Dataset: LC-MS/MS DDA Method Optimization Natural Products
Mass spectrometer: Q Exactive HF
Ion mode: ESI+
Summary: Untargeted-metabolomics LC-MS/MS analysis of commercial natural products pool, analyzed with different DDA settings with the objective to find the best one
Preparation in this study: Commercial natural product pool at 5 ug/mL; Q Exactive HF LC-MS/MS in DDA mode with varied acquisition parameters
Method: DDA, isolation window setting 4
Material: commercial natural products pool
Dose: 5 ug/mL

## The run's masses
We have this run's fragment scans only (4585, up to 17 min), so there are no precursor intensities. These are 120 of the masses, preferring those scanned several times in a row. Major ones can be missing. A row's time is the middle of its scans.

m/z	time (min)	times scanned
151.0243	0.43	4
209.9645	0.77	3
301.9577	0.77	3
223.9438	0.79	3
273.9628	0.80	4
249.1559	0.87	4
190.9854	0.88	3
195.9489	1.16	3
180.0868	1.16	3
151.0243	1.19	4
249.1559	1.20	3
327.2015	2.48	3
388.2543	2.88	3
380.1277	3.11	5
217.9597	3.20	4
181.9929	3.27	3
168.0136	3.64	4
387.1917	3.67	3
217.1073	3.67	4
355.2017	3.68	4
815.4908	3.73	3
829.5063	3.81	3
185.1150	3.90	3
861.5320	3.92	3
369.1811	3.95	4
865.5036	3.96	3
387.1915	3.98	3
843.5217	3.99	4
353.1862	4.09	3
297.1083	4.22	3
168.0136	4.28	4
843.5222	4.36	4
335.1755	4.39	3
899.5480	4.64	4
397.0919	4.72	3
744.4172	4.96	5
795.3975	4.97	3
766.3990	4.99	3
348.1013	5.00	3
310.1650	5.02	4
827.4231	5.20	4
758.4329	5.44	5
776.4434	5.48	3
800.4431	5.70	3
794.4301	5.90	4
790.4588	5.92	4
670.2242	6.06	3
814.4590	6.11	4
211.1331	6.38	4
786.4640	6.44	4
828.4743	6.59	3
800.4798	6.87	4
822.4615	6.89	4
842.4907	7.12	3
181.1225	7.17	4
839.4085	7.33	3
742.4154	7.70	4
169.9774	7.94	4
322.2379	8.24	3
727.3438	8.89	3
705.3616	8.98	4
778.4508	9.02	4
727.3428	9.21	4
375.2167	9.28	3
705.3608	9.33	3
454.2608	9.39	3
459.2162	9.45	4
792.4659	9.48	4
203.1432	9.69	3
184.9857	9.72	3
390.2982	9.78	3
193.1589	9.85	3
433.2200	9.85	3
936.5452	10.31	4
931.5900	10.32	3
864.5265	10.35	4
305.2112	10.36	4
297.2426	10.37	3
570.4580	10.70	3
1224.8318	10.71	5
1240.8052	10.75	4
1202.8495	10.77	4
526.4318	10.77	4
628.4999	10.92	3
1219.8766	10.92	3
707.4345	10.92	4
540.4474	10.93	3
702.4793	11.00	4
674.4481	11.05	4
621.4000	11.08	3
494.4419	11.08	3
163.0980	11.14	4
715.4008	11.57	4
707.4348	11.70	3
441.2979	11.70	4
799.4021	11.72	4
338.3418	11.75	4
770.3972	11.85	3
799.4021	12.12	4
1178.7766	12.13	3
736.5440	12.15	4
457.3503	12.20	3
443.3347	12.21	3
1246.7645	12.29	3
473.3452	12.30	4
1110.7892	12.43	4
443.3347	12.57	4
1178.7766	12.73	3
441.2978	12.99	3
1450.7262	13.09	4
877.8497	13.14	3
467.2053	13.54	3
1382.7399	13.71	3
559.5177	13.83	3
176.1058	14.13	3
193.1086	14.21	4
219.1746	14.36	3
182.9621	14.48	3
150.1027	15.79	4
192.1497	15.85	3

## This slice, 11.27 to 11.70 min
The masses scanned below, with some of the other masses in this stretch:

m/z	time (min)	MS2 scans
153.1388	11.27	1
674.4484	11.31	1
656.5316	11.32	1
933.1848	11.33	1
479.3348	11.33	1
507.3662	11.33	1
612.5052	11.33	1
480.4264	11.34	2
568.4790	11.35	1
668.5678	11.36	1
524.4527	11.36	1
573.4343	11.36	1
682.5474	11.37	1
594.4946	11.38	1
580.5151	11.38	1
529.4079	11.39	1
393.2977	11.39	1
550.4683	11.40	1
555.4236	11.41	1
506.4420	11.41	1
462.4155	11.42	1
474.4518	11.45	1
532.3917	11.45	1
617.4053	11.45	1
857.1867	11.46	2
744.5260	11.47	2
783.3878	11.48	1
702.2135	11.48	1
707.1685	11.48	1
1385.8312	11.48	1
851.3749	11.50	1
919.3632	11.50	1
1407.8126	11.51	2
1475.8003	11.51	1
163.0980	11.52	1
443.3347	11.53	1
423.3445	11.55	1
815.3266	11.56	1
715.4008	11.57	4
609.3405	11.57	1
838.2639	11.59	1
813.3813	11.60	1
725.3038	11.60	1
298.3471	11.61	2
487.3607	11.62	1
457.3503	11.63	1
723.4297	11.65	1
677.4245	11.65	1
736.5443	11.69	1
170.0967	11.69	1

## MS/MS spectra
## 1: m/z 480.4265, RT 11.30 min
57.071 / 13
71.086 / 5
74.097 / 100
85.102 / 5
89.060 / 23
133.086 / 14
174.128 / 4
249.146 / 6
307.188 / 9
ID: Best ion formula, uncertain: C26H58NO6+. Confidence 0.87.
Peak formulas, by exact mass: m/z 85.102 C6H13+ | m/z 71.086 C5H11+ | m/z 57.071 C4H9+

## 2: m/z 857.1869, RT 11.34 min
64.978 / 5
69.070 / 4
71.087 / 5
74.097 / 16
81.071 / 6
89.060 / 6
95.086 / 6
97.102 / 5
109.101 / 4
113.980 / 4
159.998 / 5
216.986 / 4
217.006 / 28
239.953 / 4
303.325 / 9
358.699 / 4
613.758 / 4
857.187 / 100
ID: Small ions: 109.101 C8H13+, 97.102 C7H13+, 69.070 C5H9+.

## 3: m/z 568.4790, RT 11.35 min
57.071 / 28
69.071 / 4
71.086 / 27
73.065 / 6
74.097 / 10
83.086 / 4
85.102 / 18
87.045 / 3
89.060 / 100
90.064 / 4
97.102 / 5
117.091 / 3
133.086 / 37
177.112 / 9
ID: Tentatively CCCCCCCCCCCCCCCCOCCOCCOCCOCCOCCOCCOCCO or a related isomer (C30H62O8, [M+NH4]+). Confidence 0.66.
Peak formulas, by exact mass: m/z 97.102 C7H13+ | m/z 85.102 C6H13+ | m/z 83.086 C6H11+ | m/z 73.065 C4H9O+ | m/z 71.086 C5H11+ | m/z 57.071 C4H9+

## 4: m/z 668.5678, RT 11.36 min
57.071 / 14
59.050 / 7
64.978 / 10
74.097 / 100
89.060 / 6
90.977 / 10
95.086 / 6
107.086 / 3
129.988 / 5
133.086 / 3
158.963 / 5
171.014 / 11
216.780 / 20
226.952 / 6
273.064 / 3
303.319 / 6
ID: Small ions: 95.086 C7H11+, 89.060 C4H9O2+.

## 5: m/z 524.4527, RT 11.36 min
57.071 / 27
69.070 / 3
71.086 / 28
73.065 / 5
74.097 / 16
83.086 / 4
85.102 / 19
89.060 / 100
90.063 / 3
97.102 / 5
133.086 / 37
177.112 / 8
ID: Tentatively CCCCCCCCCCCCCCCCOCCOCCOCCOCCOCCOCCO or a related isomer (C28H58O7, [M+NH4]+). Confidence 0.67. Class: Organooxygen compounds.
Peak formulas, by exact mass: m/z 97.102 C7H13+ | m/z 85.102 C6H13+ | m/z 73.065 C4H9O+ | m/z 71.086 C5H11+ | m/z 57.071 C4H9+

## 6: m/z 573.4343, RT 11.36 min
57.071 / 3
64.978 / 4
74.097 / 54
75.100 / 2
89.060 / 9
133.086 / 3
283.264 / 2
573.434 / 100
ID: Elutes with scan 3, and together they fit one molecule, C30H62O8, as [M+NH4]+ there and [M+Na]+ here. The ion is then C30H62NaO8+.

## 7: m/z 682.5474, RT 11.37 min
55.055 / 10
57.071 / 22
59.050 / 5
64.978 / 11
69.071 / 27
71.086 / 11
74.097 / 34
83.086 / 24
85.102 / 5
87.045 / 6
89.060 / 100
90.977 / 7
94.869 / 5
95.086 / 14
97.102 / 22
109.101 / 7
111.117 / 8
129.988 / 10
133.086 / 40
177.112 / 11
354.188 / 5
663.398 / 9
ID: Ion formula C36H76NO10+; adduct and structure open. Confidence 0.91.
Peak formulas, by exact mass: m/z 111.117 C8H15+ | m/z 109.101 C8H13+ | m/z 97.102 C7H13+ | m/z 95.086 C7H11+ | m/z 87.045 C4H7O2+ | m/z 85.102 C6H13+ | m/z 83.086 C6H11+ | m/z 71.086 C5H11+ | m/z 69.071 C5H9+ | m/z 59.050 C3H7O+ | m/z 57.071 C4H9+ | m/z 55.055 C4H7+

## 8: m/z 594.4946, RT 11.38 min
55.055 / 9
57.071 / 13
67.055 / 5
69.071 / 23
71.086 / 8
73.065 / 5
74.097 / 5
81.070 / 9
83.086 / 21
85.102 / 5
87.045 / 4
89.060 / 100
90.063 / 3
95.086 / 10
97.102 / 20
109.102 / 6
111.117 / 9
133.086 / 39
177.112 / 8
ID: Tentatively CCCCCCCCC=CCCCCCCCCOCCOCCOCCOCCOCCOCCOCCO or a related isomer (C32H64O8, [M+NH4]+). Confidence 0.61.
Peak formulas, by exact mass: m/z 111.117 C8H15+ | m/z 109.102 C8H13+ | m/z 97.102 C7H13+ | m/z 95.086 C7H11+ | m/z 87.045 C4H7O2+ | m/z 85.102 C6H13+ | m/z 83.086 C6H11+ | m/z 81.070 C6H9+ | m/z 73.065 C4H9O+ | m/z 71.086 C5H11+ | m/z 69.071 C5H9+ | m/z 67.055 C5H7+ | m/z 57.071 C4H9+ | m/z 55.055 C4H7+

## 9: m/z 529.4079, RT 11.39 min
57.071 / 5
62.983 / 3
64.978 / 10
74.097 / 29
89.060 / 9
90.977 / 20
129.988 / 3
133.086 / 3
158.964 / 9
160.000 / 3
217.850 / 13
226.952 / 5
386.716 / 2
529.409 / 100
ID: Comes out with scan 5, and together they fit one molecule, C28H58O7, as [M+NH4]+ there and [M+Na]+ here. That would make the ion C28H58NaO7+.

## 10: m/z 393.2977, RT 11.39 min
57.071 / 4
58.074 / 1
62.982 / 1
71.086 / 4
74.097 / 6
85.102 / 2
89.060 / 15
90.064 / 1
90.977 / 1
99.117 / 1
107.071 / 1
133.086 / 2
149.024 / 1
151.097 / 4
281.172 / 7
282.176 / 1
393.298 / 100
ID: Likely Di(2-ethylhexyl) adipate, CCCCC(CC)COC(=O)CCCCC(=O)OCC(CC)CCCC (C22H42O4, [M+Na]+). This ion alone may not settle the call. Confidence 0.81.
Peak formulas, by exact mass: m/z 393.298 C22H42NaO4+ (precursor) | m/z 281.172 C14H26NaO4+ | m/z 151.097 C6H15O4+ | m/z 107.071 C4H11O3+ | m/z 85.102 C6H13+ | m/z 71.086 C5H11+ | m/z 57.071 C4H9+ from *CCCC

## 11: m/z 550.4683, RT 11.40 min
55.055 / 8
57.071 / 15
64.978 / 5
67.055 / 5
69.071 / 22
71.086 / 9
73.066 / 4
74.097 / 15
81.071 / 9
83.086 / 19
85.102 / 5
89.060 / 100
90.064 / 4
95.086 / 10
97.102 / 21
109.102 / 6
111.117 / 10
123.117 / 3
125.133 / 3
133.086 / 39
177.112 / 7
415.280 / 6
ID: Tentatively CCCCCCCCC=CCCCCCCCCOCCOCCOCCOCCOCCOCCO or a related isomer (C30H60O7, [M+NH4]+). Confidence 0.63. Class: Organooxygen compounds.
Peak formulas, by exact mass: m/z 111.117 C8H15+ | m/z 109.102 C8H13+ | m/z 97.102 C7H13+ | m/z 95.086 C7H11+ | m/z 85.102 C6H13+ | m/z 83.086 C6H11+ | m/z 81.071 C6H9+ | m/z 71.086 C5H11+ | m/z 69.071 C5H9+ | m/z 67.055 C5H7+ | m/z 57.071 C4H9+ | m/z 55.055 C4H7+

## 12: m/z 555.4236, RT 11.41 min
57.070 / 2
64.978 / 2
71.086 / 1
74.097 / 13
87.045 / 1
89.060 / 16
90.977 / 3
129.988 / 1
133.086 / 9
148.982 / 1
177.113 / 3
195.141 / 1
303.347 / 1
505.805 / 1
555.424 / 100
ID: Appears at about the same time as scan 11, and together they fit one molecule, C30H60O7, as [M+NH4]+ there and [M+Na]+ here. Tentatively CCCCCCCCC=CCCCCCCCCOCCOCCOCCOCCOCCOCCO or a related isomer (C30H60O7, [M+Na]+). This ion alone may not settle the call. Confidence 0.58.
Peak formulas, by exact mass: m/z 555.424 C30H60NaO7+ (precursor) | m/z 87.045 C4H7O2+ | m/z 71.086 C5H11+ | m/z 57.070 C4H9+

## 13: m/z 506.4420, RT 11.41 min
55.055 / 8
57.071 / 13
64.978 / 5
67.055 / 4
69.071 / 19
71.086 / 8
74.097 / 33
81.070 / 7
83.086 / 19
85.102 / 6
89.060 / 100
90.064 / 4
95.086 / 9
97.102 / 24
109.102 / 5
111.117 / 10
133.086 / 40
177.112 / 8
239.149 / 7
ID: Ion formula C28H60NO6+; adduct and structure open. Confidence 1.00.
Peak formulas, by exact mass: m/z 239.149 C10H23O6+ | m/z 111.117 C8H15+ | m/z 109.102 C8H13+ | m/z 97.102 C7H13+ | m/z 95.086 C7H11+ | m/z 85.102 C6H13+ | m/z 83.086 C6H11+ | m/z 81.070 C6H9+ | m/z 71.086 C5H11+ | m/z 69.071 C5H9+ | m/z 67.055 C5H7+ | m/z 57.071 C4H9+ | m/z 55.055 C4H7+

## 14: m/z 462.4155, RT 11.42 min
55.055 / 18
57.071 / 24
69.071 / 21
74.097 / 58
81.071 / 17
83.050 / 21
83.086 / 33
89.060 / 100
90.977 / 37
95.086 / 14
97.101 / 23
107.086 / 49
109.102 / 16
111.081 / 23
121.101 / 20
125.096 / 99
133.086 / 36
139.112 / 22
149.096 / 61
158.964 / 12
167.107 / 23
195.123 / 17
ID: Ion formula C26H56NO5+; adduct and structure open. This scan alone may not settle the call. Confidence 0.94.
Peak formulas, by exact mass: m/z 195.123 C8H19O5+ | m/z 167.107 C10H15O2+ | m/z 149.096 C10H13O+ | m/z 139.112 C9H15O+ | m/z 125.096 C8H13O+ | m/z 121.101 C9H13+ | m/z 111.081 C7H11O+ | m/z 109.102 C8H13+ | m/z 107.086 C8H11+ | m/z 97.101 C7H13+ | m/z 95.086 C7H11+ | m/z 83.086 C6H11+ | m/z 83.050 C5H7O+ | m/z 81.071 C6H9+ | m/z 69.071 C5H9+ | m/z 57.071 C4H9+ | m/z 55.055 C4H7+

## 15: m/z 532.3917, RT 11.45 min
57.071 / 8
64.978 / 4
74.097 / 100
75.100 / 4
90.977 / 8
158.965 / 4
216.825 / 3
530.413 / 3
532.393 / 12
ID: Best ion formula, uncertain: C32H55NO3P+. This scan alone may not settle the call. Confidence 0.70.
Peak formulas, by exact mass: m/z 532.393 C32H55NO3P+ (precursor) | m/z 57.071 C4H9+

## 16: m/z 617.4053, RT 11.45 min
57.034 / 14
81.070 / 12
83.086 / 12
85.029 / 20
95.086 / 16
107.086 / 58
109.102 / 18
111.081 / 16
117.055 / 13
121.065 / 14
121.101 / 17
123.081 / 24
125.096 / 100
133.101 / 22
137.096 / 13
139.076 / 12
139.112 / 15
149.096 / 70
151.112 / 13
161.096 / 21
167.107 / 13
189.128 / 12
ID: Best ion formula, uncertain: C36H57O8+. Confidence 0.58.
Peak formulas, by exact mass: m/z 189.128 C13H17O+ | m/z 167.107 C10H15O2+ | m/z 161.096 C11H13O+ | m/z 151.112 C10H15O+ | m/z 149.096 C10H13O+ | m/z 139.112 C9H15O+ | m/z 139.076 C8H11O2+ | m/z 137.096 C9H13O+ | m/z 133.101 C10H13+ | m/z 125.096 C8H13O+ | m/z 123.081 C8H11O+ | m/z 121.101 C9H13+ | m/z 121.065 C8H9O+ | m/z 117.055 C5H9O3+ | m/z 111.081 C7H11O+ | m/z 109.102 C8H13+ | m/z 107.086 C8H11+ | m/z 95.086 C7H11+ | m/z 85.029 C4H5O2+ | m/z 83.086 C6H11+ | m/z 81.070 C6H9+ | m/z 57.034 C3H5O+

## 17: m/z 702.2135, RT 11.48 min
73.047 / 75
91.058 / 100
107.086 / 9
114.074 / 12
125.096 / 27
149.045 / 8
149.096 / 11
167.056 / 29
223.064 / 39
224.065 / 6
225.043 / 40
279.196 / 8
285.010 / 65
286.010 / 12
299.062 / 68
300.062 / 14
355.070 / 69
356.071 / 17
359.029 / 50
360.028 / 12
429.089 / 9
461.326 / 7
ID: Likely siloxane background ion. Confidence 0.95.

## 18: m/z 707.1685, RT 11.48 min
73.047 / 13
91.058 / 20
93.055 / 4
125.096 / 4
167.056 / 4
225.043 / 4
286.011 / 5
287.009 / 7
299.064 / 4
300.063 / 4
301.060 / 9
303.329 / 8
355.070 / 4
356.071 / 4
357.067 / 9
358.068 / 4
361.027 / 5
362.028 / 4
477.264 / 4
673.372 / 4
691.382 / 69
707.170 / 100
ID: Small ions: 125.096 C8H13O+, 93.055 C3H9O3+.

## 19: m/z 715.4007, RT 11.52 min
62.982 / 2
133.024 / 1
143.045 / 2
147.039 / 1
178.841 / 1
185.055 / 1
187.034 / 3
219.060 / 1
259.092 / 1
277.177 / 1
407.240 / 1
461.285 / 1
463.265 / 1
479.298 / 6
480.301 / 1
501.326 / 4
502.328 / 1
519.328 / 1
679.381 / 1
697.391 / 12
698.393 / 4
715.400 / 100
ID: Losses from the precursor: H2O to 697.391, 2 H2O to 679.381.

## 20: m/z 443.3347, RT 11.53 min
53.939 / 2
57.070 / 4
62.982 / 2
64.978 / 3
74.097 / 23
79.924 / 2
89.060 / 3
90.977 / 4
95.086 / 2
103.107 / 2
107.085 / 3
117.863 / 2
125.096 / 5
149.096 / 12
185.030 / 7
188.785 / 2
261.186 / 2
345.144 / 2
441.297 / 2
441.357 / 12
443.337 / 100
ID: Small ions: 149.096 C10H13O+, 125.096 C8H13O+, 107.085 C8H11+, 95.086 C7H11+, 89.060 C4H9O2+.

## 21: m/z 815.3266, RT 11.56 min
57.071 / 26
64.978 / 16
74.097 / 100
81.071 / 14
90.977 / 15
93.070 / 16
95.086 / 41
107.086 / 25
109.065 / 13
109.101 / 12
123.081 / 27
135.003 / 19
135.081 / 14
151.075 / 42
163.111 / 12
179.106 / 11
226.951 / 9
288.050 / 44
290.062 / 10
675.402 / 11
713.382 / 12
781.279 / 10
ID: Small ions: 135.081 C9H11O+, 123.081 C8H11O+, 109.101 C8H13+, 109.065 C7H9O+, 107.086 C8H11+, 95.086 C7H11+, 93.070 C7H9+.

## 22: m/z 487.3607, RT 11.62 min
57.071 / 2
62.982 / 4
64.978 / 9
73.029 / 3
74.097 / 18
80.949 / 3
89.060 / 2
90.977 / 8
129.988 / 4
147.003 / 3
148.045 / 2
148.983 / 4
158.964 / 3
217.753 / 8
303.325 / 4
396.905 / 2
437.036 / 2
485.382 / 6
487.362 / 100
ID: Small ions: 89.060 C4H9O2+, 73.029 C3H5O2+.

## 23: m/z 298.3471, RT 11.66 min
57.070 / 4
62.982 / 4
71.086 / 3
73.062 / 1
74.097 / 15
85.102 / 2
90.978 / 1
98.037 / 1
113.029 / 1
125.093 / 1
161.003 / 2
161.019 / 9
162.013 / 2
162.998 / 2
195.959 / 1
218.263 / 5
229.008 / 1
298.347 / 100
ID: Ion formula C20H44N+; adduct and structure open. Confidence 1.00.
Peak formulas, by exact mass: m/z 298.347 C20H44N+ (precursor) | m/z 85.102 C6H13+ | m/z 74.097 C4H12N+ | m/z 71.086 C5H11+ | m/z 57.070 C4H9+

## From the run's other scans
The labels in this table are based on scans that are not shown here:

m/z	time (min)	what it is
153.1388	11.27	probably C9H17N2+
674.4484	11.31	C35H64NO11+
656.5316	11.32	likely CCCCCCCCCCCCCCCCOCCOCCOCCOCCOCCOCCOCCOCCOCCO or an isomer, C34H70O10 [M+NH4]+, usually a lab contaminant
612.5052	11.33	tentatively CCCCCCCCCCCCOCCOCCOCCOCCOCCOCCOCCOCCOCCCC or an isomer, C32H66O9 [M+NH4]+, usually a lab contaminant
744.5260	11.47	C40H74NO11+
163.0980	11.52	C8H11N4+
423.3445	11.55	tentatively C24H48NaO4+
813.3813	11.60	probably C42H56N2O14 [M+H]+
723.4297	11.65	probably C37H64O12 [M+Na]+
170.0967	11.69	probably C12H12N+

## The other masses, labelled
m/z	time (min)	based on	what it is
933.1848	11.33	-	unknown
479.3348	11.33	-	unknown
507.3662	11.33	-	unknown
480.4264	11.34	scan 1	tentatively C26H58NO6+, in a PEG-type series, so probably a contaminant
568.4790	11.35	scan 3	tentatively CCCCCCCCCCCCCCCCOCCOCCOCCOCCOCCOCCOCCO or an isomer, C30H62O8 [M+NH4]+, usually a lab contaminant
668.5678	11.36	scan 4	unknown
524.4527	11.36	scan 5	tentatively CCCCCCCCCCCCCCCCOCCOCCOCCOCCOCCOCCO or an isomer, C28H58O7 [M+NH4]+, usually a lab contaminant
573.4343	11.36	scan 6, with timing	probably [M+Na]+ of the molecule that gives 568.4790 (tentatively CCCCCCCCCCCCCCCCOCCOCCOCCOCCOCCOCCOCCO or an isomer), usually a lab contaminant
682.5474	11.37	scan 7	C36H76NO10+
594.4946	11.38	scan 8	tentatively CCCCCCCCC=CCCCCCCCCOCCOCCOCCOCCOCCOCCOCCO or an isomer, C32H64O8 [M+NH4]+, usually a lab contaminant
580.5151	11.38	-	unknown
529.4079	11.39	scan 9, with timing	probably [M+Na]+ of the molecule that gives 524.4527 (tentatively CCCCCCCCCCCCCCCCOCCOCCOCCOCCOCCOCCO or an isomer), usually a lab contaminant
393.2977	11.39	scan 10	likely Di(2-ethylhexyl) adipate, C22H42O4 [M+Na]+, usually a lab contaminant
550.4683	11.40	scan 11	tentatively CCCCCCCCC=CCCCCCCCCOCCOCCOCCOCCOCCOCCO or an isomer, C30H60O7 [M+NH4]+, usually a lab contaminant
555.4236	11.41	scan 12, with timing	probably [M+Na]+ of the molecule that gives 550.4683 (tentatively CCCCCCCCC=CCCCCCCCCOCCOCCOCCOCCOCCOCCO or an isomer), usually a lab contaminant
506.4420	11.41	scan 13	C28H60NO6+
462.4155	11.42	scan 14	probably C26H56NO5+
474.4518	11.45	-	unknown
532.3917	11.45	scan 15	tentatively C32H55NO3P+
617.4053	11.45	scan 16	tentatively C36H57O8+
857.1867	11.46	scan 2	unknown
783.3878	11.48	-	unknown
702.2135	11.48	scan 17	probably a siloxane background ion
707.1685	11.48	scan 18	unknown
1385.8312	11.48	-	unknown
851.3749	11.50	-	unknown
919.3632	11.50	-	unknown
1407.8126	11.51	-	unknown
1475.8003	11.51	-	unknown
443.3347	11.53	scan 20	unknown
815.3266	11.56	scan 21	unknown
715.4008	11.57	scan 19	unknown
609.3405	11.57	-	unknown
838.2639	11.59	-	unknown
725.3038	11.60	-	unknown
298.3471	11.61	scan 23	C20H44N+
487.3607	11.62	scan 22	unknown
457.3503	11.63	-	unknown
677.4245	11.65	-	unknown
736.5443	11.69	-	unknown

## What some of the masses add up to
- At 11.35 min, 2 masses probably come from one molecule, tentatively CCCCCCCCCCCCCCCCOCCOCCOCCOCCOCCOCCOCCO or an isomer (C30H62O8), usually a lab contaminant: 568.4790 [M+NH4]+ and 573.4343 [M+Na]+.
- At 11.36 min, 2 masses probably come from one molecule, tentatively CCCCCCCCCCCCCCCCOCCOCCOCCOCCOCCOCCO or an isomer (C28H58O7), usually a lab contaminant: 524.4527 [M+NH4]+ and 529.4079 [M+Na]+.
- At 11.40 min, 2 masses probably come from one molecule, tentatively CCCCCCCCC=CCCCCCCCCOCCOCCOCCOCCOCCOCCO or an isomer (C30H60O7), usually a lab contaminant: 550.4683 [M+NH4]+ and 555.4236 [M+Na]+.